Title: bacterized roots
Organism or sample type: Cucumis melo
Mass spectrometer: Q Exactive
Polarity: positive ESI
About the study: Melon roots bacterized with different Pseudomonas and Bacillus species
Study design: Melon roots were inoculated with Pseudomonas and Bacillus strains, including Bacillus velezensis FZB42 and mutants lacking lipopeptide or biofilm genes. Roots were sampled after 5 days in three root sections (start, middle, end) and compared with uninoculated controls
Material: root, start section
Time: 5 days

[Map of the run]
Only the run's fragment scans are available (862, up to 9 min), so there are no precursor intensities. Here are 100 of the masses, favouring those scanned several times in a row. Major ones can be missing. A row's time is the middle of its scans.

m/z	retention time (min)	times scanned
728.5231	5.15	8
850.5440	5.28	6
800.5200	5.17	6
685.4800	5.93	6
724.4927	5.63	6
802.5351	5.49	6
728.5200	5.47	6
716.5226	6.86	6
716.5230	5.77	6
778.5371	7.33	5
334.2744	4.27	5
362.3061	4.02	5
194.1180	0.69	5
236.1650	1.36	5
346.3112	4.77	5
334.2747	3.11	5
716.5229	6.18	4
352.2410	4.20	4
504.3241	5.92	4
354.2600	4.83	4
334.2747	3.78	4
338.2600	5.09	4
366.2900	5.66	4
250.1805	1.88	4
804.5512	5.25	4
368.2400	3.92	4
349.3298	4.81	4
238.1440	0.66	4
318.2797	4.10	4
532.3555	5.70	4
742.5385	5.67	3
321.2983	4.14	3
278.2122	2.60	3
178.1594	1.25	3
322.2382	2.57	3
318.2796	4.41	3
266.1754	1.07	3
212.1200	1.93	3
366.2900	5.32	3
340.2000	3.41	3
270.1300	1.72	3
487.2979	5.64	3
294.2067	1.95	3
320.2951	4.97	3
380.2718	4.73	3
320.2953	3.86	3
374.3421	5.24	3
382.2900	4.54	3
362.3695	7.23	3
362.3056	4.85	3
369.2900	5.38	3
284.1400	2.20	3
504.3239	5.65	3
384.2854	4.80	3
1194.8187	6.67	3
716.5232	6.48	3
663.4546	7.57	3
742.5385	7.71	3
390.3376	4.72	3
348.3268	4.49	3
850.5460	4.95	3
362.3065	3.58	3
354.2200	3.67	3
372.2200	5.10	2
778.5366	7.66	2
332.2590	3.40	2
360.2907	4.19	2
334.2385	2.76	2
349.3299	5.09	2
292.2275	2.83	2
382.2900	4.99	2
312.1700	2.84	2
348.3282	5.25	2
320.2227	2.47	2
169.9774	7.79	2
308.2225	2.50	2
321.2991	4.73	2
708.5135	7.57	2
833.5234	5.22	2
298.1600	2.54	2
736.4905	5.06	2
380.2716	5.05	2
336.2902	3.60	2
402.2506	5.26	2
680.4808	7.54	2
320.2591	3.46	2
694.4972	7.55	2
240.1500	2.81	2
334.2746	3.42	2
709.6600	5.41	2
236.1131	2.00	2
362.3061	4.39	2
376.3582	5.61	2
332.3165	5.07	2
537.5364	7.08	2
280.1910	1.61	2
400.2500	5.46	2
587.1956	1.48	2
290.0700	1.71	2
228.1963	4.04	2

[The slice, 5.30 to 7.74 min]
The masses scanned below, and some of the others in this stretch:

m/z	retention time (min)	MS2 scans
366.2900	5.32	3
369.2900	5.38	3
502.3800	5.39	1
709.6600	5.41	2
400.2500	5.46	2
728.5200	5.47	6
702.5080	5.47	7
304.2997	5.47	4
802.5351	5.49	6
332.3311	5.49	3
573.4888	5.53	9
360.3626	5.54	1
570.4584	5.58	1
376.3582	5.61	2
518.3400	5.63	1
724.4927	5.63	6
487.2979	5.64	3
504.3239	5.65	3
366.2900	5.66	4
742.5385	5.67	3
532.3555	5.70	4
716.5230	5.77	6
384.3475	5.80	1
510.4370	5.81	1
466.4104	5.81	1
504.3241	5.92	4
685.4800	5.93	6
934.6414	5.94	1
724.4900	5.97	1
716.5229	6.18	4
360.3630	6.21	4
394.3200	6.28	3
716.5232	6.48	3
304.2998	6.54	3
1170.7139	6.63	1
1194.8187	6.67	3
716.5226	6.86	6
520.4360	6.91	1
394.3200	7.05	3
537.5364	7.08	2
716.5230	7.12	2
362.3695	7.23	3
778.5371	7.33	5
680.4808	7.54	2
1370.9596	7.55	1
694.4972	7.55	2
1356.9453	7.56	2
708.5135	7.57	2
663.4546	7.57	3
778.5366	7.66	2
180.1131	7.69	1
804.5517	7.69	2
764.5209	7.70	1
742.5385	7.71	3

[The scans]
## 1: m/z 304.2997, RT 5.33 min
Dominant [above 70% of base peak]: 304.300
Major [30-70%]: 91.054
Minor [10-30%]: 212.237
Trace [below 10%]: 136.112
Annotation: C21H38N+; most likely C21H38N as [M]+. No structure assigned. (p = 0.87).
Peaks: m/z 91.054 C7H7+ | m/z 212.237 C14H30N+ (loss of C7H8) | m/z 304.300 precursor

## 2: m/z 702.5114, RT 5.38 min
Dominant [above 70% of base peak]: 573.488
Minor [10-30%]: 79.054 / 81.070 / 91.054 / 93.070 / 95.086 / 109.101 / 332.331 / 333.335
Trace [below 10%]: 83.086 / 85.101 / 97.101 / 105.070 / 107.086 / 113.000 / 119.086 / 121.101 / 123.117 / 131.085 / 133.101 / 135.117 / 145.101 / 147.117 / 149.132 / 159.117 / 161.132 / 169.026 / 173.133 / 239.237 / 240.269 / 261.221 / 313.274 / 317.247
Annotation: [M+NH4]+ of C38H69O8P; a weak lead is CCC=CCC=CCC=CCCCCCCCC(=O)OC(COC(=O)CCCCCCCCCCCCCCC)COP(=O)(O)OC or something close to it. (p = 0.61).
Peaks: m/z 79.054 C6H7+ | m/z 81.070 C6H9+ | m/z 83.086 C6H11+ | m/z 85.101 C6H13+ | m/z 91.054 C7H7+ | m/z 93.070 C7H9+ | m/z 95.086 C7H11+ | m/z 97.101 C7H13+ | m/z 107.086 C8H11+ | m/z 109.101 C8H13+ | m/z 113.000 CH6O4P+ | m/z 121.101 C9H13+ | m/z 123.117 C9H15+ | m/z 133.101 C10H13+ | m/z 135.117 C10H15+ | m/z 169.026 C4H10O5P+ | m/z 261.221 C18H29O+ | m/z 332.331 C23H42N+ | m/z 573.488 C37H65O4+

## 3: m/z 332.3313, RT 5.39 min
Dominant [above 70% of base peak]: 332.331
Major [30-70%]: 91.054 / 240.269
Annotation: [M]+ of C23H42N; a weak lead is Benzyl-dimethyl-tetradecylammonium, CCCCCCCCCCCCCC[N+](C)(C)Cc1ccccc1 or something close to it. (p = 0.63).
Peaks: m/z 91.054 C7H7+ | m/z 240.269 C16H34N+ (loss of C7H8) | m/z 332.331 precursor

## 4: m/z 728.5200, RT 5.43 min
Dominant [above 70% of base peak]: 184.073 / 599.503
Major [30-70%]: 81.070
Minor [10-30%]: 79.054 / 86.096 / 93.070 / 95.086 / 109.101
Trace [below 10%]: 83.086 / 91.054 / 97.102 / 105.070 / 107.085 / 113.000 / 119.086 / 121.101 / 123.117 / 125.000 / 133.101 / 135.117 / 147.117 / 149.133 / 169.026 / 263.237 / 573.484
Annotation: Tentative composition C40H75NO8P+. (p = 0.58).
Peaks: m/z 79.054 C6H7+ | m/z 81.070 C6H9+ | m/z 83.086 C6H11+ | m/z 86.096 C5H12N+ | m/z 91.054 C7H7+ | m/z 93.070 C7H9+ | m/z 95.086 C7H11+ | m/z 97.102 C7H13+ | m/z 105.070 C8H9+ | m/z 107.085 C8H11+ | m/z 109.101 C8H13+ | m/z 113.000 CH6O4P+ | m/z 119.086 C9H11+ | m/z 121.101 C9H13+ | m/z 123.117 C9H15+ | m/z 125.000 C2H6O4P+ | m/z 133.101 C10H13+ | m/z 135.117 C10H15+ | m/z 169.026 C4H10O5P+ | m/z 184.073 C5H15NO4P+ | m/z 263.237 C18H31O+ | m/z 599.503 C39H67O4+

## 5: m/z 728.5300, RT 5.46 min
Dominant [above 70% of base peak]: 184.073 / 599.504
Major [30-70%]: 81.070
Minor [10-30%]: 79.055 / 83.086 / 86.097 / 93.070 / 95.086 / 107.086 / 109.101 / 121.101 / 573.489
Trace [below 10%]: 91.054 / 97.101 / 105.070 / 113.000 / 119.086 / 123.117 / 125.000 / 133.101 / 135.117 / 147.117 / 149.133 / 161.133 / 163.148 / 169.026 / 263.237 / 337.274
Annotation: Fragments with one fitting formula: 147.117 C11H15+, 135.117 C10H15+, 133.101 C10H13+, 123.117 C9H15+, 121.101 C9H13+, 109.101 C8H13+, 107.086 C8H11+, 97.101 C7H13+, 95.086 C7H11+, 93.070 C7H9+, 91.054 C7H7+, 86.097 C5H12N+, 83.086 C6H11+, 81.070 C6H9+, 79.055 C6H7+. Tentative formulas, best first: C38H75NNaO10+, score 0.21.

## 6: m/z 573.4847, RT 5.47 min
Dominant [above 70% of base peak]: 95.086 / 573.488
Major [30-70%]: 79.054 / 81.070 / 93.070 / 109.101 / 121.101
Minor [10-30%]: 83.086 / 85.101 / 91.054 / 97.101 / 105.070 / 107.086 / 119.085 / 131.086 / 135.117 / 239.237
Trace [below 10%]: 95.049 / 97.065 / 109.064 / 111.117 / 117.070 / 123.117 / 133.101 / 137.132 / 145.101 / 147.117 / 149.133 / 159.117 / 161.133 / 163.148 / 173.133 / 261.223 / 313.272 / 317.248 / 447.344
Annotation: Fragments with one fitting formula: 173.133 C13H17+, 161.133 C12H17+, 159.117 C12H15+, 149.133 C11H17+, 147.117 C11H15+, 145.101 C11H13+, 135.117 C10H15+, 133.101 C10H13+, 131.086 C10H11+, 123.117 C9H15+, 121.101 C9H13+, 119.085 C9H11+, 109.101 C8H13+, 107.086 C8H11+, 105.070 C8H9+, 97.101 C7H13+, 95.086 C7H11+, 93.070 C7H9+, 91.054 C7H7+, 85.101 C6H13+, 83.086 C6H11+, 81.070 C6H9+, 79.054 C6H7+.

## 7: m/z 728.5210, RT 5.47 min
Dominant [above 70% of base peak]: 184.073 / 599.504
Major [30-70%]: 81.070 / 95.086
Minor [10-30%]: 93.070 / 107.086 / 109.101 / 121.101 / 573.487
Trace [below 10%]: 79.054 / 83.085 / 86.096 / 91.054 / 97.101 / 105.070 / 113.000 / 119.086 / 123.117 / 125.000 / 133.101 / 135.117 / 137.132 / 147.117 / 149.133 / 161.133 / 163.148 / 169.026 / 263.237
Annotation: Tentative composition C40H75NO8P+. (p = 0.58).
Peaks: m/z 79.054 C6H7+ | m/z 81.070 C6H9+ | m/z 83.085 C6H11+ | m/z 86.096 C5H12N+ | m/z 91.054 C7H7+ | m/z 93.070 C7H9+ | m/z 95.086 C7H11+ | m/z 97.101 C7H13+ | m/z 107.086 C8H11+ | m/z 109.101 C8H13+ | m/z 113.000 CH6O4P+ | m/z 119.086 C9H11+ | m/z 121.101 C9H13+ | m/z 123.117 C9H15+ | m/z 125.000 C2H6O4P+ | m/z 133.101 C10H13+ | m/z 135.117 C10H15+ | m/z 137.132 C10H17+ | m/z 147.117 C11H15+ | m/z 161.133 C12H17+ | m/z 163.148 C12H19+ | m/z 169.026 C4H10O5P+ | m/z 184.073 C5H15NO4P+ | m/z 263.237 C18H31O+ | m/z 573.487 C37H65O4+ | m/z 599.504 C39H67O4+

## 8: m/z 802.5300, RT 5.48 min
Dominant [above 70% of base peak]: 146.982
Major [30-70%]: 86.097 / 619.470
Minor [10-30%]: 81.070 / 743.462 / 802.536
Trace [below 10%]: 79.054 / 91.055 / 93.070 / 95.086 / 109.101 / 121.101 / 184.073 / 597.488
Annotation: Fragments with one fitting formula: 95.086 C7H11+, 93.070 C7H9+, 86.097 C5H12N+, 81.070 C6H9+, 79.054 C6H7+.

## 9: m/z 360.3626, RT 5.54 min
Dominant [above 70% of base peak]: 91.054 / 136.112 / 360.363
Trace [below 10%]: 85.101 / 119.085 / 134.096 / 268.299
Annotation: Composition C25H46N+; not identified further. (p = 1.00).
Peaks: m/z 85.101 C6H13+ | m/z 91.054 C7H7+ | m/z 119.085 C9H11+ | m/z 136.112 C9H14N+ | m/z 268.299 C18H38N+ (loss of C7H8) | m/z 360.363 precursor

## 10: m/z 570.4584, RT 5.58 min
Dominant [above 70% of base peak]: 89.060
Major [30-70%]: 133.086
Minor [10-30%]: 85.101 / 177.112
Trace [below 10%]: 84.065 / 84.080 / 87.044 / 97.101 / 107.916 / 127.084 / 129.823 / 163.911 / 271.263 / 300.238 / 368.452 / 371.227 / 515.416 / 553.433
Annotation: C29H64NO9+; most likely C29H60O9 as [M+NH4]+. No structure assigned. (p = 0.93). Likely class: Organooxygen compounds.
Ranked candidates for C29H60O9 [M+NH4]+: CCCCCCCCCCCC(C)OCCOCCOCCOCCOCCOCCOCCOCCO, p=26% | CCCCCCCCCCCCCOCCOCCOCCOCCOCCOCCOCCOCCO, p=14% | CCCCCCCCCCC(CC)OCCOCCOCCOCCOCCOCCOCCOCCO (in silico), p=4% | CCCCCCC(CCCCCC)OCCOCCOCCOCCOCCOCCOCCOCCO (in silico), p=3% | not listed, p=53%
Peaks: m/z 85.101 C6H13+ | m/z 87.044 C4H7O2+ | m/z 89.060 C4H9O2+ | m/z 133.086 C6H13O3+ | m/z 177.112 C8H17O4+ | m/z 371.227 C16H35O9+ | m/z 553.433 C29H61O9+ (loss of NH3)

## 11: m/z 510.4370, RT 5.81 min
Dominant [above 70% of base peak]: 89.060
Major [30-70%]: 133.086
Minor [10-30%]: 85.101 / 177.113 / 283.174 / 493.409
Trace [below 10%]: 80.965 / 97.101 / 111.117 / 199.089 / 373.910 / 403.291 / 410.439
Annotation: C27H60NO7+; most likely C27H56O7 as [M+NH4]+. No structure assigned. (p = 0.97).
Ranked candidates for C27H56O7 [M+NH4]+: CCCCCCCCCCCCCCCOCCOCCOCCOCCOCCOCCO, p=50% | not listed, p=50%
Peaks: m/z 85.101 C6H13+ | m/z 97.101 C7H13+ | m/z 283.174 C12H27O7+ | m/z 493.409 C27H57O7+ (loss of NH3)

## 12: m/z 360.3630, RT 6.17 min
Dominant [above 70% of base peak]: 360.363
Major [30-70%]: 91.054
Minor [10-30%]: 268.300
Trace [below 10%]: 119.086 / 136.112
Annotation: Composition C25H46N+; not identified further. (p = 1.00).
Peaks: m/z 91.054 C7H7+ | m/z 119.086 C9H11+ | m/z 136.112 C9H14N+ | m/z 268.300 C18H38N+ (loss of C7H8) | m/z 360.363 precursor

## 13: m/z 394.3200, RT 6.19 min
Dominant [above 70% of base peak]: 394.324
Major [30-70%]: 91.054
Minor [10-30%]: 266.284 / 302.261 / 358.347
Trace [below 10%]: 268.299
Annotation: Fragments with one fitting formula: 91.054 C7H7+. Tentative formulas, best first: C26H40N3+, score 0.14.

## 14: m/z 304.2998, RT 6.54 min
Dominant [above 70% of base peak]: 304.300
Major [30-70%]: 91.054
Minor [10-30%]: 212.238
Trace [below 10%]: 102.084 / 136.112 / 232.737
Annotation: C21H38N+; most likely C21H38N as [M]+. No structure assigned. (p = 0.86).
Peaks: m/z 91.054 C7H7+ | m/z 212.238 C14H30N+ (loss of C7H8) | m/z 304.300 precursor

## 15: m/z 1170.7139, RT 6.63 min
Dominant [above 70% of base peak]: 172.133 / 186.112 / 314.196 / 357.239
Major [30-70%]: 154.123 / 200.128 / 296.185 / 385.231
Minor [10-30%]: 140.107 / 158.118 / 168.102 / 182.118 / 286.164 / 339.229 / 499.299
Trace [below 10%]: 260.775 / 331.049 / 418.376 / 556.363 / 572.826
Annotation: C57H100N7O18+; most likely C57H96N6O18 as [M+NH4]+. No structure assigned. (p = 0.95).
Peaks: m/z 140.107 C8H14NO+ | m/z 154.123 C9H16NO+ | m/z 158.118 C8H16NO2+ | m/z 168.102 C9H14NO2+ | m/z 172.133 C9H18NO2+ | m/z 182.118 C10H16NO2+ | m/z 186.112 C9H16NO3+ | m/z 200.128 C10H18NO3+ | m/z 296.185 C16H26NO4+ | m/z 418.376 C21H48N5O3+

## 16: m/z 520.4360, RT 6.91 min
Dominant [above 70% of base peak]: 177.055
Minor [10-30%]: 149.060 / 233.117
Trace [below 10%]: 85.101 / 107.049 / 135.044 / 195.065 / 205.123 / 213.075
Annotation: C32H58NO4+; most likely C32H54O4 as [M+NH4]+. No structure assigned. (p = 0.94).
Peaks: m/z 107.049 C7H7O+ | m/z 149.060 C9H9O2+ | m/z 177.055 C10H9O3+ | m/z 195.065 C10H11O4+ | m/z 205.123 C13H17O2+ | m/z 233.117 C14H17O3+

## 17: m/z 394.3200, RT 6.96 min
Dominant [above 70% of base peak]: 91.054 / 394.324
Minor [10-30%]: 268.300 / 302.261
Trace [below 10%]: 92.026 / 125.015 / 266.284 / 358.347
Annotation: Fragments with one fitting formula: 91.054 C7H7+. Tentative formulas, best first: C26H40N3+, score 0.09.

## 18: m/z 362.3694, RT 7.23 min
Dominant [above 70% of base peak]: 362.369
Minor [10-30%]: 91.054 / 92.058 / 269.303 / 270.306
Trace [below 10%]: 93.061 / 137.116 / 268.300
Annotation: Tentative composition C25H46N+. What was isolated is the M+2 isotope of that ion.

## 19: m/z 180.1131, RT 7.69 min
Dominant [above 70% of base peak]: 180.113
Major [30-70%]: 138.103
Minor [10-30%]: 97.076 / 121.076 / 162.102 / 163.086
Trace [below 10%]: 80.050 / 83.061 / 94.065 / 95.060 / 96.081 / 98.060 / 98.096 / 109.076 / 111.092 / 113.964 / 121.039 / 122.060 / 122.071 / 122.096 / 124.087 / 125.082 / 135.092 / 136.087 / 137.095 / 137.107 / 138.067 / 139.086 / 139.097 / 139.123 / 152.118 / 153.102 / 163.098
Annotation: C9H14N3O+; most likely C9H13N3O as [M+H]+. No structure assigned. (p = 0.81).
Peaks: m/z 94.065 C6H8N+ (loss of C3H6N2O) | m/z 96.081 C6H10N+ (loss of C3H4N2O) | m/z 97.076 C5H9N2+ (loss of C4H5NO) | m/z 109.076 C6H9N2+ (loss of C3H5NO) | m/z 111.092 C6H11N2+ (loss of C3H3NO) | m/z 121.039 C6H5N2O+ (loss of C3H9N) | m/z 121.076 C7H9N2+ (loss of C2H5NO) | m/z 122.060 C7H8NO+ (loss of C2H6N2) | m/z 122.071 C6H8N3+ (loss of C3H6O) | m/z 124.087 C6H10N3+ (loss of C3H4O) | m/z 135.092 C8H11N2+ (loss of CH3NO) | m/z 136.087 C7H10N3+ (loss of C2H4O) | m/z 137.107 C8H13N2+ (loss of HNCO) | m/z 138.103 C7H12N3+ (loss of C2H2O) | m/z 139.086 C7H11N2O+ (loss of C2H3N) | m/z 152.118 C8H14N3+ (loss of CO) | m/z 162.102 C9H12N3+ (loss of H2O) | m/z 163.086 C9H11N2O+ (loss of NH3) | m/z 180.113 precursor

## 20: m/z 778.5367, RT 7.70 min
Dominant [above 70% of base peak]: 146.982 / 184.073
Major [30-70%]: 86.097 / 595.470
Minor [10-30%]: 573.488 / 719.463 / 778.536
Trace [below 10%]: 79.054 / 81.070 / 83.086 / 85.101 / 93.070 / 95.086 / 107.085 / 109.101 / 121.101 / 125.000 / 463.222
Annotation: Composition C42H78NNaO8P+; not identified further. (p = 0.97).
Peaks: m/z 81.070 C6H9+ | m/z 86.097 C5H12N+ | m/z 93.070 C7H9+ | m/z 95.086 C7H11+ | m/z 109.101 C8H13+ | m/z 146.982 C2H5NaO4P+ | m/z 719.463 C39H69NaO8P+ (loss of C3H9N) | m/z 778.536 precursor

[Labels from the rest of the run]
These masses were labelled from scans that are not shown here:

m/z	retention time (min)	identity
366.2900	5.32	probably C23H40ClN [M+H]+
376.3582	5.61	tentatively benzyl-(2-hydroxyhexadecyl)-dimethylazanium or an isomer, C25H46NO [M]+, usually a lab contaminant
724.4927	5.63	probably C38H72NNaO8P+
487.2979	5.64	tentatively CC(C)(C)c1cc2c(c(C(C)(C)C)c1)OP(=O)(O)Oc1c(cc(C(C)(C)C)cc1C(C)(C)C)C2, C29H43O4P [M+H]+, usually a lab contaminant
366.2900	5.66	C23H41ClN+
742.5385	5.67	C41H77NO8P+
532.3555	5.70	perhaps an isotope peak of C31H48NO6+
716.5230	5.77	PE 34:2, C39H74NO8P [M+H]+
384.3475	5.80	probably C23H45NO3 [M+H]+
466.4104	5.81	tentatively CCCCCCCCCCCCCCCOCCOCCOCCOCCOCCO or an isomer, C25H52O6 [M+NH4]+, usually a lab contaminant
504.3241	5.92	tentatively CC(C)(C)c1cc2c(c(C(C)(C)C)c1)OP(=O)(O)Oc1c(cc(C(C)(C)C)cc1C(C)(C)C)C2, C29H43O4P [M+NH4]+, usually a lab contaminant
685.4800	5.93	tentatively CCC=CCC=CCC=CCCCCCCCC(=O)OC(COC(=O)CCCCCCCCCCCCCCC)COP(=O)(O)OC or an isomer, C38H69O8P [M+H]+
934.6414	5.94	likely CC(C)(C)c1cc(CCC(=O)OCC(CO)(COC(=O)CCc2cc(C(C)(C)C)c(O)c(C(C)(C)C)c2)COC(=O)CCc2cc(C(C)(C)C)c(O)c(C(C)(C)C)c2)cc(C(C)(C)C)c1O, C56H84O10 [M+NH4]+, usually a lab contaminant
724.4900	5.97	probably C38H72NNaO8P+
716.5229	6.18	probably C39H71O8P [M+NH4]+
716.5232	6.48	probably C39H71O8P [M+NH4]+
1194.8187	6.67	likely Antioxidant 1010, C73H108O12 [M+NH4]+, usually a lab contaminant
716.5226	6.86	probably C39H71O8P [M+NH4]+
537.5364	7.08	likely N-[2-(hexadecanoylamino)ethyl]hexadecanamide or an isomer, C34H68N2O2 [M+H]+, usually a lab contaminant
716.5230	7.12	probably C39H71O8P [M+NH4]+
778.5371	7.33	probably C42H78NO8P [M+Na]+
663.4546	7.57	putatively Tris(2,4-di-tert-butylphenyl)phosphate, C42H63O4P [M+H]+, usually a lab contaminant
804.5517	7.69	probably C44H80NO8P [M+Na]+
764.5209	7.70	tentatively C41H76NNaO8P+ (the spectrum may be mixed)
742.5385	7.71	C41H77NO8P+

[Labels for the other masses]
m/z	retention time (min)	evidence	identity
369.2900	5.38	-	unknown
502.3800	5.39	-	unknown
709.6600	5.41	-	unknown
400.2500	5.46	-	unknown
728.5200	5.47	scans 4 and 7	tentatively C40H75NO8P+
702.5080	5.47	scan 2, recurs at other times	tentatively CCC=CCC=CCC=CCCCCCCCC(=O)OC(COC(=O)CCCCCCCCCCCCCCC)COP(=O)(O)OC or an isomer, C38H69O8P [M+NH4]+ (perhaps background, or a peak's tail)
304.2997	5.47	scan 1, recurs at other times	probably C21H38N [M]+ (perhaps background, or a peak's tail)
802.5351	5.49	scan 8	unknown
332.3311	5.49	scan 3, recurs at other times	tentatively Benzyl-dimethyl-tetradecylammonium or an isomer, C23H42N [M]+, usually a lab contaminant (perhaps background, or a peak's tail)
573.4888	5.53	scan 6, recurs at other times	unknown (perhaps background, or a peak's tail)
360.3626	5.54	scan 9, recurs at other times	C25H46N+ (perhaps background, or a peak's tail)
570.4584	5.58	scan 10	probably C29H60O9 [M+NH4]+
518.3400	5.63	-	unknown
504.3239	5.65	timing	probably [M+NH4]+ of the molecule that gives 487.2979 (C29H43O4P), usually a lab contaminant
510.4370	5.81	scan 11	probably C27H56O7 [M+NH4]+
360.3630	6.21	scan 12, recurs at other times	C25H46N+ (perhaps background, or a peak's tail)
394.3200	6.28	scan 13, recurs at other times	unknown (perhaps background, or a peak's tail)
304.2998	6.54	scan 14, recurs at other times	probably C21H38N [M]+ (perhaps background, or a peak's tail)
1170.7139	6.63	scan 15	probably C57H96N6O18 [M+NH4]+
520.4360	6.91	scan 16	probably C32H54O4 [M+NH4]+
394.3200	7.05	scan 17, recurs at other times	unknown (perhaps background, or a peak's tail)
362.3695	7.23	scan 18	perhaps an isotope peak of C25H46N+
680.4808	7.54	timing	probably [M+NH4]+ of the molecule that gives 663.4546 (putatively Tris(2,4-di-tert-butylphenyl)phosphate), usually a lab contaminant
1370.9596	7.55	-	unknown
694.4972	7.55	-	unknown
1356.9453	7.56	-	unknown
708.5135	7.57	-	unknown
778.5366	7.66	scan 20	C42H78NNaO8P+
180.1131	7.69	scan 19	probably C9H13N3O [M+H]+

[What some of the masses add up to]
- At 5.64 min, 2 masses probably come from one molecule, tentatively CC(C)(C)c1cc2c(c(C(C)(C)C)c1)OP(=O)(O)Oc1c(cc(C(C)(C)C)cc1C(C)(C)C)C2 (C29H43O4P), usually a lab contaminant: 487.2979 [M+H]+ and 504.3239 [M+NH4]+.
- At 7.57 min, 2 masses probably come from one molecule, putatively Tris(2,4-di-tert-butylphenyl)phosphate (C42H63O4P), usually a lab contaminant: 663.4546 [M+H]+ and 680.4808 [M+NH4]+.